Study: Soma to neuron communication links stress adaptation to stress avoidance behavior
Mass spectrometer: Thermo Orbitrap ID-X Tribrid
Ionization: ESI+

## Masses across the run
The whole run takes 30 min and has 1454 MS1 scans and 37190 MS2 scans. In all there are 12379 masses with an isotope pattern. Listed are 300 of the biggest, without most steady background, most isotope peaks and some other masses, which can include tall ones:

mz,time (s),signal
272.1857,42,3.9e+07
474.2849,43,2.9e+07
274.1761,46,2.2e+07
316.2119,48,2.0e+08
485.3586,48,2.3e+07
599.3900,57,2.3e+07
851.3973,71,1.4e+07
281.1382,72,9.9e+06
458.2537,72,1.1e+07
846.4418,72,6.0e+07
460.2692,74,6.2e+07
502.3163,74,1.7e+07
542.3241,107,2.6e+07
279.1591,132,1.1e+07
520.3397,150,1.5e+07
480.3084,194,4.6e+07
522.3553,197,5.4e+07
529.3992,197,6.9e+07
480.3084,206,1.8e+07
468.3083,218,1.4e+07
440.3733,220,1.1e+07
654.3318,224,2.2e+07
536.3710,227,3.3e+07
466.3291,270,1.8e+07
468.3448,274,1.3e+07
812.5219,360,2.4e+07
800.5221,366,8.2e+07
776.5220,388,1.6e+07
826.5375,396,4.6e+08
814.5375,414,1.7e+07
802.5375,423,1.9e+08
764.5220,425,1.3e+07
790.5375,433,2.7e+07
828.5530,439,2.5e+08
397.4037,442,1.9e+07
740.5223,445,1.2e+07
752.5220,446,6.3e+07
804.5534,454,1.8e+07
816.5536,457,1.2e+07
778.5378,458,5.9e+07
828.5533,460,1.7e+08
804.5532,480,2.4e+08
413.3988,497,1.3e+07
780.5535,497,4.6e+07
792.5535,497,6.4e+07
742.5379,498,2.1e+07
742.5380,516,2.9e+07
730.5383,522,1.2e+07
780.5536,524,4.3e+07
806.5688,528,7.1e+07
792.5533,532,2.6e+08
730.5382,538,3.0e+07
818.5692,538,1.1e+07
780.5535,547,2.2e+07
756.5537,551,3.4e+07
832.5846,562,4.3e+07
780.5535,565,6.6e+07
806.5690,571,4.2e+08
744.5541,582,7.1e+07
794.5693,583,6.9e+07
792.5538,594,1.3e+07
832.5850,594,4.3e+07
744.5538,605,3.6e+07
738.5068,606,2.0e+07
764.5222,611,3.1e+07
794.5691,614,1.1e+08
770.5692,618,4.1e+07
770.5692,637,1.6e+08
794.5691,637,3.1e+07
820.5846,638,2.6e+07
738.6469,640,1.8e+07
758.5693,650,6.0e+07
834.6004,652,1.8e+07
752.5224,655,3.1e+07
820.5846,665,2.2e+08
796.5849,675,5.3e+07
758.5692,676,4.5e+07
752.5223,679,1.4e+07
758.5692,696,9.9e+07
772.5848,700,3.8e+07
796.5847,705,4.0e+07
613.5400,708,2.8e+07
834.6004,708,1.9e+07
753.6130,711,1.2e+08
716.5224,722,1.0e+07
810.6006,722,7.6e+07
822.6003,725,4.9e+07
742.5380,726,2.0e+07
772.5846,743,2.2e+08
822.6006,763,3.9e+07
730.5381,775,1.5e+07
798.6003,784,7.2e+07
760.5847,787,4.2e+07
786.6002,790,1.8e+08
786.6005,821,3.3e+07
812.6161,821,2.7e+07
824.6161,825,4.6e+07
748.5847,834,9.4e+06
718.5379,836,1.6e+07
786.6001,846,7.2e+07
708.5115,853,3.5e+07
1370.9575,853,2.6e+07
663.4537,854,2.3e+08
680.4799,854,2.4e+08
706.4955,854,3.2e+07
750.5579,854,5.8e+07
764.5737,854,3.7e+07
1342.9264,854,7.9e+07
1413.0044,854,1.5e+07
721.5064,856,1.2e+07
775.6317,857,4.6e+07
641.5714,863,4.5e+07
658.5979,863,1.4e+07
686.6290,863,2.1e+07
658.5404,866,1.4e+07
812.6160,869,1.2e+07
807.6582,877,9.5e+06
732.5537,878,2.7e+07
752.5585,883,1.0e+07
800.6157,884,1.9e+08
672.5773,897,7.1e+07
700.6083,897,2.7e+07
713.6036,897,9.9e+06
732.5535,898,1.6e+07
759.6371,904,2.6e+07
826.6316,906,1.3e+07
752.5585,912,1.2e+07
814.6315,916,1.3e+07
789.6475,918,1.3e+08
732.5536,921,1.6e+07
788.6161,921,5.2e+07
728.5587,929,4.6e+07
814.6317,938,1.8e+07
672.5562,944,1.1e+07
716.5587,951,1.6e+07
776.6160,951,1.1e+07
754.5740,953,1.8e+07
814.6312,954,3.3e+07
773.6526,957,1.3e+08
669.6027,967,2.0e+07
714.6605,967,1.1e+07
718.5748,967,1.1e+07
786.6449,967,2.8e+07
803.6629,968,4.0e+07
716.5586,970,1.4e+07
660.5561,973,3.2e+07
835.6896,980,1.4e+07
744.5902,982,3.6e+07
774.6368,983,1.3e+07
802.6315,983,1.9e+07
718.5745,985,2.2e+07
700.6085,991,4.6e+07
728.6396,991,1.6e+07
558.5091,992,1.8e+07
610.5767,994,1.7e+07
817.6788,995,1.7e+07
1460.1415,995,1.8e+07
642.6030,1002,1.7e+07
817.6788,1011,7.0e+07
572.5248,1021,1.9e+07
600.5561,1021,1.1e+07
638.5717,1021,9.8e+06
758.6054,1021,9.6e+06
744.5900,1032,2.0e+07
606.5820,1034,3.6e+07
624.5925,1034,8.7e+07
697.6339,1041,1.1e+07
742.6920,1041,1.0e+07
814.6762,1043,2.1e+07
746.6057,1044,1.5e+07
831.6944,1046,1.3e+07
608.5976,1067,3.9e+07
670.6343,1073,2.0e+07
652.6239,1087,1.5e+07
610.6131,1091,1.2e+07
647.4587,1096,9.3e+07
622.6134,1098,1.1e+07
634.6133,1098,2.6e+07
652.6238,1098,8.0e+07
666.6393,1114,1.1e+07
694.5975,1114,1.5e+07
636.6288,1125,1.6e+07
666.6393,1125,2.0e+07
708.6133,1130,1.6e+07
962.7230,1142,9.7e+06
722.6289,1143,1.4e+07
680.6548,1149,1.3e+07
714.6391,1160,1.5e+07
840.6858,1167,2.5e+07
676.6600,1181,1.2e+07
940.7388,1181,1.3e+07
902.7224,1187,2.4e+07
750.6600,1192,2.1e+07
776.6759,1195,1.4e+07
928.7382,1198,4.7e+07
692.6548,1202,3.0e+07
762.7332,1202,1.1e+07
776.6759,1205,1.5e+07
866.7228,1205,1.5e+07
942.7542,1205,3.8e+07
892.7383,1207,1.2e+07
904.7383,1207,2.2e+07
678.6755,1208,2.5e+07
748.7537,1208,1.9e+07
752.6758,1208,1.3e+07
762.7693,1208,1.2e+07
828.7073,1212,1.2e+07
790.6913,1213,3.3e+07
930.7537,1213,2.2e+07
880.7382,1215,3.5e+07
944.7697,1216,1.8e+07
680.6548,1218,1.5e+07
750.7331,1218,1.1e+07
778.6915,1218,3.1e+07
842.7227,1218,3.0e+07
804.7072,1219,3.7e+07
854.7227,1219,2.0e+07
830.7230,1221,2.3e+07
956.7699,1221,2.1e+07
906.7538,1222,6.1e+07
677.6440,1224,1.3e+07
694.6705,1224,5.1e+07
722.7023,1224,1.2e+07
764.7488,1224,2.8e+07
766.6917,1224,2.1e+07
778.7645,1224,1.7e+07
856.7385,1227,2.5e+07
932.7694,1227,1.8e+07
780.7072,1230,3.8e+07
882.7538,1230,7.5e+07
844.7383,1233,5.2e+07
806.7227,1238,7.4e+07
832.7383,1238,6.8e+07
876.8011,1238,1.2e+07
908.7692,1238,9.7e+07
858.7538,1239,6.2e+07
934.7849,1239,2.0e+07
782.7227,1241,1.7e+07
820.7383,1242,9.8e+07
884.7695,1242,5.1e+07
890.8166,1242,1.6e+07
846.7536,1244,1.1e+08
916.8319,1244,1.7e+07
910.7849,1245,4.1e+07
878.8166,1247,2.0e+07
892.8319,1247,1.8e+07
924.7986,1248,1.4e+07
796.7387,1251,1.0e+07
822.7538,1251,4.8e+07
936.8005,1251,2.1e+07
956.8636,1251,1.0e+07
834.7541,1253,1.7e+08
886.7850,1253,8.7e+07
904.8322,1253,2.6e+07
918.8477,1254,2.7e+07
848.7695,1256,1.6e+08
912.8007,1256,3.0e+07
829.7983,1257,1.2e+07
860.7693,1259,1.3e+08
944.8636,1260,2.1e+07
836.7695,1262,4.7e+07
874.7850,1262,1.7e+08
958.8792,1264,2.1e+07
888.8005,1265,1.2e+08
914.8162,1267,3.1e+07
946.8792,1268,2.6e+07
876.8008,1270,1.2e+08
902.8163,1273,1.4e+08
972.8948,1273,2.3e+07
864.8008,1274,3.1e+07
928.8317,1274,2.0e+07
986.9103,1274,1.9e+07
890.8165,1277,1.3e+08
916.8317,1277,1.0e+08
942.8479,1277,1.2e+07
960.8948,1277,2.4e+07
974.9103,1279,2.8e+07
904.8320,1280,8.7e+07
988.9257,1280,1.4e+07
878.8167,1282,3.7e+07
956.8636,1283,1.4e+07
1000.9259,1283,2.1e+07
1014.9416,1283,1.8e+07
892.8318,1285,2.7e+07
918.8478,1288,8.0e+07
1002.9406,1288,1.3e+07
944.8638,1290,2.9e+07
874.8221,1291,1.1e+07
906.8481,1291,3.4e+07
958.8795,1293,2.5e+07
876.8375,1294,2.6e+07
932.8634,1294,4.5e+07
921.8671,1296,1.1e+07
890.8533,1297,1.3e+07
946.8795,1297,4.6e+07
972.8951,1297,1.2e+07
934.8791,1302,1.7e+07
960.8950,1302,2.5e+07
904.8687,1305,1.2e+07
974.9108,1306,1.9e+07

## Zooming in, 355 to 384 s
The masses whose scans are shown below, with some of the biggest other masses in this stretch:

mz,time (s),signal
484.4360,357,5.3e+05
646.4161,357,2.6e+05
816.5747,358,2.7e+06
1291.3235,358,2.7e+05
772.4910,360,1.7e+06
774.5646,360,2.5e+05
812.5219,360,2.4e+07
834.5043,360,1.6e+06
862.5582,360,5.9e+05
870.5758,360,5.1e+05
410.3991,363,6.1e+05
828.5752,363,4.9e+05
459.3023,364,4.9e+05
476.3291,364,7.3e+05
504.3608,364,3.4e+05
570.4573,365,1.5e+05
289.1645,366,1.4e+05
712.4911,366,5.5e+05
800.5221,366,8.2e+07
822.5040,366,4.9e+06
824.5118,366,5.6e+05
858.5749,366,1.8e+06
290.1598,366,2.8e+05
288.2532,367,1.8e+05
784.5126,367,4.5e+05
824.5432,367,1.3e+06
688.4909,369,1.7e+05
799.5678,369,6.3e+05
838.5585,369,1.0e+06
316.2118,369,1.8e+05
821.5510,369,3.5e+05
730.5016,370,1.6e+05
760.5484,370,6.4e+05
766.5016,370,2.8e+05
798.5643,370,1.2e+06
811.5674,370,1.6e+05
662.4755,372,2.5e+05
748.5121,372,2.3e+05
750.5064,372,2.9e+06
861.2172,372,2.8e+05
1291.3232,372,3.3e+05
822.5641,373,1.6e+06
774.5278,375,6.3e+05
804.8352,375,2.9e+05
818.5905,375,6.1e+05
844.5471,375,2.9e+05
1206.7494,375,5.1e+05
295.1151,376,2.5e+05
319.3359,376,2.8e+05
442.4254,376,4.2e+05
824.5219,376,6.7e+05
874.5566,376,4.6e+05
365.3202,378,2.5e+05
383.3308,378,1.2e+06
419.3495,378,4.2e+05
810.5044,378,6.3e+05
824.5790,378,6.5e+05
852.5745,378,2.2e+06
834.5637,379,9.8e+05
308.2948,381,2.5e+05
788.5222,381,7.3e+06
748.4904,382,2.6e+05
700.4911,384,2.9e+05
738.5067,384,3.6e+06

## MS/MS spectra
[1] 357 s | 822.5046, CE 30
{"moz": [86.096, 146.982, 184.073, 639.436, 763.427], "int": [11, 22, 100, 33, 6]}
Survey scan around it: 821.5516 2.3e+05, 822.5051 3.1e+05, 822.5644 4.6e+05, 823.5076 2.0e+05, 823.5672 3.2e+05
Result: Ion formula C46H74NNaO8P+; adduct and structure open. Estimated probability 0.98. Class: Glycerophospholipids.
Peaks: m/z 86.096 C5H12N+ | m/z 146.982 C2H5NaO4P+

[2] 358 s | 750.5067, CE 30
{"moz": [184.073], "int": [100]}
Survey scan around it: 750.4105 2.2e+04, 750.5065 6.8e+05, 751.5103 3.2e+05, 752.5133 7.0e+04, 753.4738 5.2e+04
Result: Fragments are those of a phosphatidylcholine. Mass fits PC 34:6, C42H72NO8P, as [M+H]+.
Peaks: m/z 184.073 C5H15NO4P+

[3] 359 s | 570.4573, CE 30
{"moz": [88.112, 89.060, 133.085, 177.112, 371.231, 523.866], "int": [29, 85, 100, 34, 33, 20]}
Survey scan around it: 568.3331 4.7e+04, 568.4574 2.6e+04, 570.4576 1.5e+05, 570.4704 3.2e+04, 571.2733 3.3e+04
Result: Ion formula C29H64NO9+; adduct and structure open. Estimated probability 0.97. Class: Organooxygen compounds.
Peaks: m/z 89.060 C4H9O2+ | m/z 133.085 C6H13O3+ | m/z 177.112 C8H17O4+

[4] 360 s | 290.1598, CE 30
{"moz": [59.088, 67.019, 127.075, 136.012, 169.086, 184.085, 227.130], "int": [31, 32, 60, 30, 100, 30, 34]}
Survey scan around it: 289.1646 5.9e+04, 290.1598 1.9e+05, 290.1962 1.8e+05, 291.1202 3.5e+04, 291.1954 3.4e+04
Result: Ion formula C13H24NO6+; adduct and structure open. A better scan would help confirm this. Estimated probability 0.90. The spectrum may be mixed.
Peaks: m/z 67.019 C4H3O+ | m/z 127.075 C7H11O2+ (loss of C6H13NO4) | m/z 169.086 C9H13O3+ (loss of C4H11NO3)

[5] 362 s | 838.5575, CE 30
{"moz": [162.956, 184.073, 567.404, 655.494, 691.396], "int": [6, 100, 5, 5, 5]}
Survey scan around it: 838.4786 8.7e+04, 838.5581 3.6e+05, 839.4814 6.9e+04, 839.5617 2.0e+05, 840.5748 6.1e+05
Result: Tentative composition C44H82NNaO10P+. Estimated probability 0.87. Class: Glycerophospholipids. Another ion of the same compound would help confirm this.
Peaks: m/z 655.494 C41H67O6+

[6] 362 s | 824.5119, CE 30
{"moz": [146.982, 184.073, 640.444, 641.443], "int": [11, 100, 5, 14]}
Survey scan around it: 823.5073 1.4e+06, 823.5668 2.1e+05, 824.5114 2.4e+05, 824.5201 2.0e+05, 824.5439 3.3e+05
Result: Tentative composition C46H74NNaO8P+. What was isolated is the M+2 isotope of that ion. Estimated probability 0.54. The spectrum may be mixed.

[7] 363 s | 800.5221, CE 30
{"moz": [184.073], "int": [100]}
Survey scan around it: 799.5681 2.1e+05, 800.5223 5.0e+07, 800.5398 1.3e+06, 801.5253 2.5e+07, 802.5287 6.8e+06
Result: Likely formula C46H74NO8P ([M+H]+, ion C46H75NO8P+). Estimated probability 0.96. Class: Glycerophospholipids.
Peaks: m/z 184.073 C5H15NO4P+

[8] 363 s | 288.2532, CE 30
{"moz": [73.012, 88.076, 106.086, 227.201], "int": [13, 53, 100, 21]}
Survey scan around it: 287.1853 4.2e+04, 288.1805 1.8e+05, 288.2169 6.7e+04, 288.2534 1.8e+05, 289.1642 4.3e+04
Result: [M+H]+ of C16H33NO3: Lauryl diethanolamide, CCCCCCCCCCCC(=O)N(CCO)CCO, or an isomer much like it. Estimated probability 0.99. Class: Fatty Acyls.
Peaks: m/z 88.076 C4H10NO+ | m/z 106.086 C4H12NO2+ (loss of C12H22O) | m/z 227.201 C14H27O2+ (loss of C2H7NO)
Structure candidates for C16H33NO3 [M+H]+, most likely first: Lauryl diethanolamide, CCCCCCCCCCCC(=O)N(CCO)CCO (16%) | something else (84%)

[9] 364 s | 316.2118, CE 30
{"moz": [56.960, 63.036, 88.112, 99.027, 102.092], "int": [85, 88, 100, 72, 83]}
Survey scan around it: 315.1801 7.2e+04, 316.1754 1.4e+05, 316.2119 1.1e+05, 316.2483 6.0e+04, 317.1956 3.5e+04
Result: Tentative composition C16H30NO5+. Some main peaks are unassigned, so the spectrum may be mixed. The spectrum may be mixed.

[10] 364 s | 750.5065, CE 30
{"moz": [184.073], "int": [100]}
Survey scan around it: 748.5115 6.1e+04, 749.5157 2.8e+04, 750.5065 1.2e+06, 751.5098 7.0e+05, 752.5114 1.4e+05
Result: Likely formula C42H72NO8P ([M+H]+, ion C42H73NO8P+). Estimated probability 0.94. Class: Glycerophospholipids.
Peaks: m/z 184.073 C5H15NO4P+

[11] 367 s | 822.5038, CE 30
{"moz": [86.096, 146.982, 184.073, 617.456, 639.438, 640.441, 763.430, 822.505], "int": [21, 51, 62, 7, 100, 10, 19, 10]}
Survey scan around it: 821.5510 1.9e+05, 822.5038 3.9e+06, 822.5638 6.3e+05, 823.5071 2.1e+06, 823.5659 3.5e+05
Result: Appears at about the same time as scan 7, and the two masses fit one molecule, C46H74NO8P, as [M+H]+ there and [M+Na]+ here. That would make the ion C46H74NNaO8P+.
Peaks: m/z 86.096 C5H12N+ | m/z 146.982 C2H5NaO4P+ | m/z 617.456 C41H61O4+ | m/z 763.430 C43H65NaO8P+ (loss of C3H9N) | m/z 822.505 C46H74NNaO8P+ (precursor)

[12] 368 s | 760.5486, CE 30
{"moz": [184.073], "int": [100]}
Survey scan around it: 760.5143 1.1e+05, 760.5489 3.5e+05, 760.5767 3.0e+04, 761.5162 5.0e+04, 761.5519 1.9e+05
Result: Likely formula C41H78NO9P ([M+H]+, ion C41H79NO9P+). Estimated probability 0.99. Class: Glycerophospholipids.
Peaks: m/z 184.073 C5H15NO4P+

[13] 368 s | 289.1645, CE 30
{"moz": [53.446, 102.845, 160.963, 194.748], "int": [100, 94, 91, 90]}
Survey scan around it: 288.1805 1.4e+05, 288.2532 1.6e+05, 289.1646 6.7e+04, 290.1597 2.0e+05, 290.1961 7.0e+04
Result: Tentative composition C14H25O6+. Another ion of the same compound would help confirm this. Some main peaks are unassigned, so the spectrum may be mixed.

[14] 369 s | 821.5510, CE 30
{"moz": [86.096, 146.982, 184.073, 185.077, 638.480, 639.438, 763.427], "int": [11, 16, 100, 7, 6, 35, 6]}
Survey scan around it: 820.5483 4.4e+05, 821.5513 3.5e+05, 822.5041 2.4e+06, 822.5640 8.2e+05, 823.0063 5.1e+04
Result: Likely the lipid PC 38:7;O (C46H78NO9P, [M+H]+). What was isolated is the M+1 isotope of that ion. Estimated probability 0.83.

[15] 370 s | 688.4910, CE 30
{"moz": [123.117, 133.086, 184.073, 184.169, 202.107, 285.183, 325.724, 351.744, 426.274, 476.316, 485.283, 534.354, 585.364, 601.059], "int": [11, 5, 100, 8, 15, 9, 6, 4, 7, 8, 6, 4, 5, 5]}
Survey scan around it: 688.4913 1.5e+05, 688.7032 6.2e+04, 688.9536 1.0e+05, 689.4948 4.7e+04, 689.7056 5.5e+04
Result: Ion formula C37H71NO8P+; adduct and structure open. Estimated probability 0.97. Class: Glycerophospholipids.
Peaks: m/z 123.117 C9H15+ | m/z 184.073 C5H15NO4P+ | m/z 184.169 C11H22NO+ | m/z 202.107 C9H16NO4+ | m/z 534.354 C27H53NO7P+ (loss of C10H18O)

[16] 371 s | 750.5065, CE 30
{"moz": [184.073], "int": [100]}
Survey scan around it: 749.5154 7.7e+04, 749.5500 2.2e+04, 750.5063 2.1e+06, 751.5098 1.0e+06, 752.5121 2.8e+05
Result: Likely formula C42H72NO8P ([M+H]+, ion C42H73NO8P+). Estimated probability 0.94. Class: Glycerophospholipids.
Peaks: m/z 184.073 C5H15NO4P+

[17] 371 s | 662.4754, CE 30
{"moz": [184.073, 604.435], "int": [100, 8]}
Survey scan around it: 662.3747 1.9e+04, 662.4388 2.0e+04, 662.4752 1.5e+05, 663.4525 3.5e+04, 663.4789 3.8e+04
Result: Fragments are those of a phosphatidylcholine. Mass fits PC 27:1, C35H68NO8P, as [M+H]+. Only the total of carbons and double bonds is known.
Peaks: m/z 184.073 C5H15NO4P+

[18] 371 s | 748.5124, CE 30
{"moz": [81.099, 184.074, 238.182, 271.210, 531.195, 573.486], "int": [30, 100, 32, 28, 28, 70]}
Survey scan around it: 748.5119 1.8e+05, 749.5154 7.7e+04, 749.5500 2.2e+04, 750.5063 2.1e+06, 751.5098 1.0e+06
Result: Likely formula C39H74NO10P ([M+H]+, ion C39H75NO10P+). Estimated probability 0.75.
Peaks: m/z 184.074 C5H15NO4P+ | m/z 573.486 C37H65O4+

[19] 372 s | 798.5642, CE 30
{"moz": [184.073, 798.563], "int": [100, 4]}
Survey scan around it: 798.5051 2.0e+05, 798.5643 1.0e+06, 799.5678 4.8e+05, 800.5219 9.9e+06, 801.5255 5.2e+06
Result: [M+H]+ of PC 36:4;O, C44H80NO9P. Estimated probability 0.98.
Peaks: m/z 184.073 C5H15NO4P+ | m/z 798.563 C44H81NO9P+ (precursor)

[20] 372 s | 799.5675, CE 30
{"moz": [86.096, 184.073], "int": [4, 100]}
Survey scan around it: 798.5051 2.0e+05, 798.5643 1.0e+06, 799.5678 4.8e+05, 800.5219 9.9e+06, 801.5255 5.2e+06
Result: Likely the lipid PC 36:4;O (C44H80NO9P, [M+H]+). What was isolated is the M+1 isotope of that ion. Estimated probability 0.88.

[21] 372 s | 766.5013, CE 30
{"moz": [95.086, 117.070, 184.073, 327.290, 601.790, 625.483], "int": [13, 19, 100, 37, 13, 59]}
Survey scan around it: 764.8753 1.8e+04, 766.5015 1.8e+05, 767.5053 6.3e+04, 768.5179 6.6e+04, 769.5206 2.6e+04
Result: Tentative composition C42H73NO9P+. Estimated probability 0.75.
Peaks: m/z 95.086 C7H11+ | m/z 117.070 C9H9+ | m/z 184.073 C5H15NO4P+ | m/z 625.483 C40H65O5+ (loss of C2H8NO4P)

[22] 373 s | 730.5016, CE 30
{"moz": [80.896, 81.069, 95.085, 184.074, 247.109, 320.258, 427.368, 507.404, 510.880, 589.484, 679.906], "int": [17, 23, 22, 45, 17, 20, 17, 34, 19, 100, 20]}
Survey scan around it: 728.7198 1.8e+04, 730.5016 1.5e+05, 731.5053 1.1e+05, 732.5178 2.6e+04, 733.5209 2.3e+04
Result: Ion formula C39H73NO9P+; adduct and structure open. Estimated probability 0.94. Class: Glycerophospholipids.
Peaks: m/z 81.069 C6H9+ | m/z 95.085 C7H11+ | m/z 184.074 C5H15NO4P+ | m/z 247.109 C11H20O4P+ | m/z 320.258 C20H34NO2+ | m/z 507.404 C31H55O5+

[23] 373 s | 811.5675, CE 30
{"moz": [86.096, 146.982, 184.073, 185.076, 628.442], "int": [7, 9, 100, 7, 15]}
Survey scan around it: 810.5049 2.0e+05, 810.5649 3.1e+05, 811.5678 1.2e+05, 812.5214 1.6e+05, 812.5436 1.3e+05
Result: Tentative composition C45H81NO9P+.

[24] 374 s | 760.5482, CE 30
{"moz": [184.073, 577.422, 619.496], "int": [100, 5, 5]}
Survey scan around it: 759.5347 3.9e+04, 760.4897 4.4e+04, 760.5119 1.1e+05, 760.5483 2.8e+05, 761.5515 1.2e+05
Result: Tentative composition C41H79NO9P+. Estimated probability 0.71.
Peaks: m/z 184.073 C5H15NO4P+ | m/z 577.422 C31H62O7P+ (loss of C10H17NO2)

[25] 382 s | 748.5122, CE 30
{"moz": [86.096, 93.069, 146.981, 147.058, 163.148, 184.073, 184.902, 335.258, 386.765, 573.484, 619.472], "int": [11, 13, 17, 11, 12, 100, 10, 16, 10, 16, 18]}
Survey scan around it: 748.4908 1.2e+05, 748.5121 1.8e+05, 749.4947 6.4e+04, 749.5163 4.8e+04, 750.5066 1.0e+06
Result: Tentatively the lipid PS 33:1 (C39H74NO10P, [M+H]+). Estimated probability 0.68.
Peaks: m/z 86.096 C5H12N+ | m/z 93.069 C7H9+ | m/z 163.148 C12H19+ | m/z 184.073 C5H15NO4P+ | m/z 335.258 C21H35O3+ | m/z 619.472 C37H66NO4P+•

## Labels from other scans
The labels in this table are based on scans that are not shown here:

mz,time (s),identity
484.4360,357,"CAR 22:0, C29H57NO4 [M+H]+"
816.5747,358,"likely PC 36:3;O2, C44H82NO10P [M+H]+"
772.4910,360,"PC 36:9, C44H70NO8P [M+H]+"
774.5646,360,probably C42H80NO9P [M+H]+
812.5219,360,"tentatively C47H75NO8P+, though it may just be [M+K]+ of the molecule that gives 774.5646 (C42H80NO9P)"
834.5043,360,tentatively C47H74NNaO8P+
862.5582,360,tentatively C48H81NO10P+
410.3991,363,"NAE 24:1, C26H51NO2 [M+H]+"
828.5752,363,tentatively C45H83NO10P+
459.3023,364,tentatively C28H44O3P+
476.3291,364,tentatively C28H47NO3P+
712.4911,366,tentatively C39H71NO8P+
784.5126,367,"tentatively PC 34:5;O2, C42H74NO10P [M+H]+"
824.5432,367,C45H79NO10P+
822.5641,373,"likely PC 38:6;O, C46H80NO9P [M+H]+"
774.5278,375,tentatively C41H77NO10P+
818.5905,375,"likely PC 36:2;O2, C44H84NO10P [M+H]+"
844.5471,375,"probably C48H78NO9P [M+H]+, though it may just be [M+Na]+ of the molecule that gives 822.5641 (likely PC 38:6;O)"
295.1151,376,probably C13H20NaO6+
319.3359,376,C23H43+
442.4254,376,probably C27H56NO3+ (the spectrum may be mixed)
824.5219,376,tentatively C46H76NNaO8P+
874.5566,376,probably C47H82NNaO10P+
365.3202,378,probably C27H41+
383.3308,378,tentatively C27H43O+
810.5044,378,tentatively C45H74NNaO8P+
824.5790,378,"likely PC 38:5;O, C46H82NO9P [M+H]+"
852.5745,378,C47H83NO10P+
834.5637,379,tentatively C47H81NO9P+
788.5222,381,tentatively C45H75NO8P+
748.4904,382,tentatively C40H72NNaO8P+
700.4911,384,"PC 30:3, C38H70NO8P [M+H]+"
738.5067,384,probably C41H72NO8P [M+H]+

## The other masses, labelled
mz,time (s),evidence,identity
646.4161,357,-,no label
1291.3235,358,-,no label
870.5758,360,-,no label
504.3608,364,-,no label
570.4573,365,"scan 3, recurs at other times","C29H64NO9+ (perhaps background, or a peak's tail)"
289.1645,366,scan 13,tentatively C14H25O6+ (the spectrum may be mixed)
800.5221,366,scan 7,probably C46H74NO8P [M+H]+
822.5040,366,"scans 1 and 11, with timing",probably [M+Na]+ of the molecule that gives 800.5221 (C46H74NO8P)
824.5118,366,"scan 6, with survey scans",probably an isotope peak of 822.5040
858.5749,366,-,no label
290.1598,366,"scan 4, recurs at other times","probably C13H24NO6+ (the spectrum may be mixed) (perhaps background, or a peak's tail)"
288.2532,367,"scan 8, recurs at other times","Lauryl diethanolamide or an isomer, C16H33NO3 [M+H]+, usually a lab contaminant (perhaps background, or a peak's tail)"
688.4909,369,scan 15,C37H71NO8P+
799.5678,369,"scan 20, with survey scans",probably an isotope peak of 798.5643
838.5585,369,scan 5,tentatively C44H82NNaO10P+
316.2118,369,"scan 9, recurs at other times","tentatively C16H30NO5+ (the spectrum may be mixed) (perhaps background, or a peak's tail)"
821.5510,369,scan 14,perhaps an isotope peak of C46H79NO9P+
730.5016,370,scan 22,C39H73NO9P+
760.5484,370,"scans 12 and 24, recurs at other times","probably C41H78NO9P [M+H]+ (perhaps background, or a peak's tail)"
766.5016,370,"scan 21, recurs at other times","tentatively C42H73NO9P+ (perhaps background, or a peak's tail)"
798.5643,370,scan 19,"PC 36:4;O, C44H80NO9P [M+H]+"
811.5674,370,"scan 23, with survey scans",probably an isotope peak of 810.5644
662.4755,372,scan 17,"PC 27:1, C35H68NO8P [M+H]+"
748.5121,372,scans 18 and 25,"tentatively PS 33:1, C39H74NO10P [M+H]+"
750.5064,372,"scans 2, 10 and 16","PC 34:6, C42H72NO8P [M+H]+"
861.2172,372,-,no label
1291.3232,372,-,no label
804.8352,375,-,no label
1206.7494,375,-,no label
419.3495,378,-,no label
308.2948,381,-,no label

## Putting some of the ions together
- At 366 s, 2 masses probably come from one molecule, C46H74NO8P: 800.5221 [M+H]+ and 822.5040 [M+Na]+.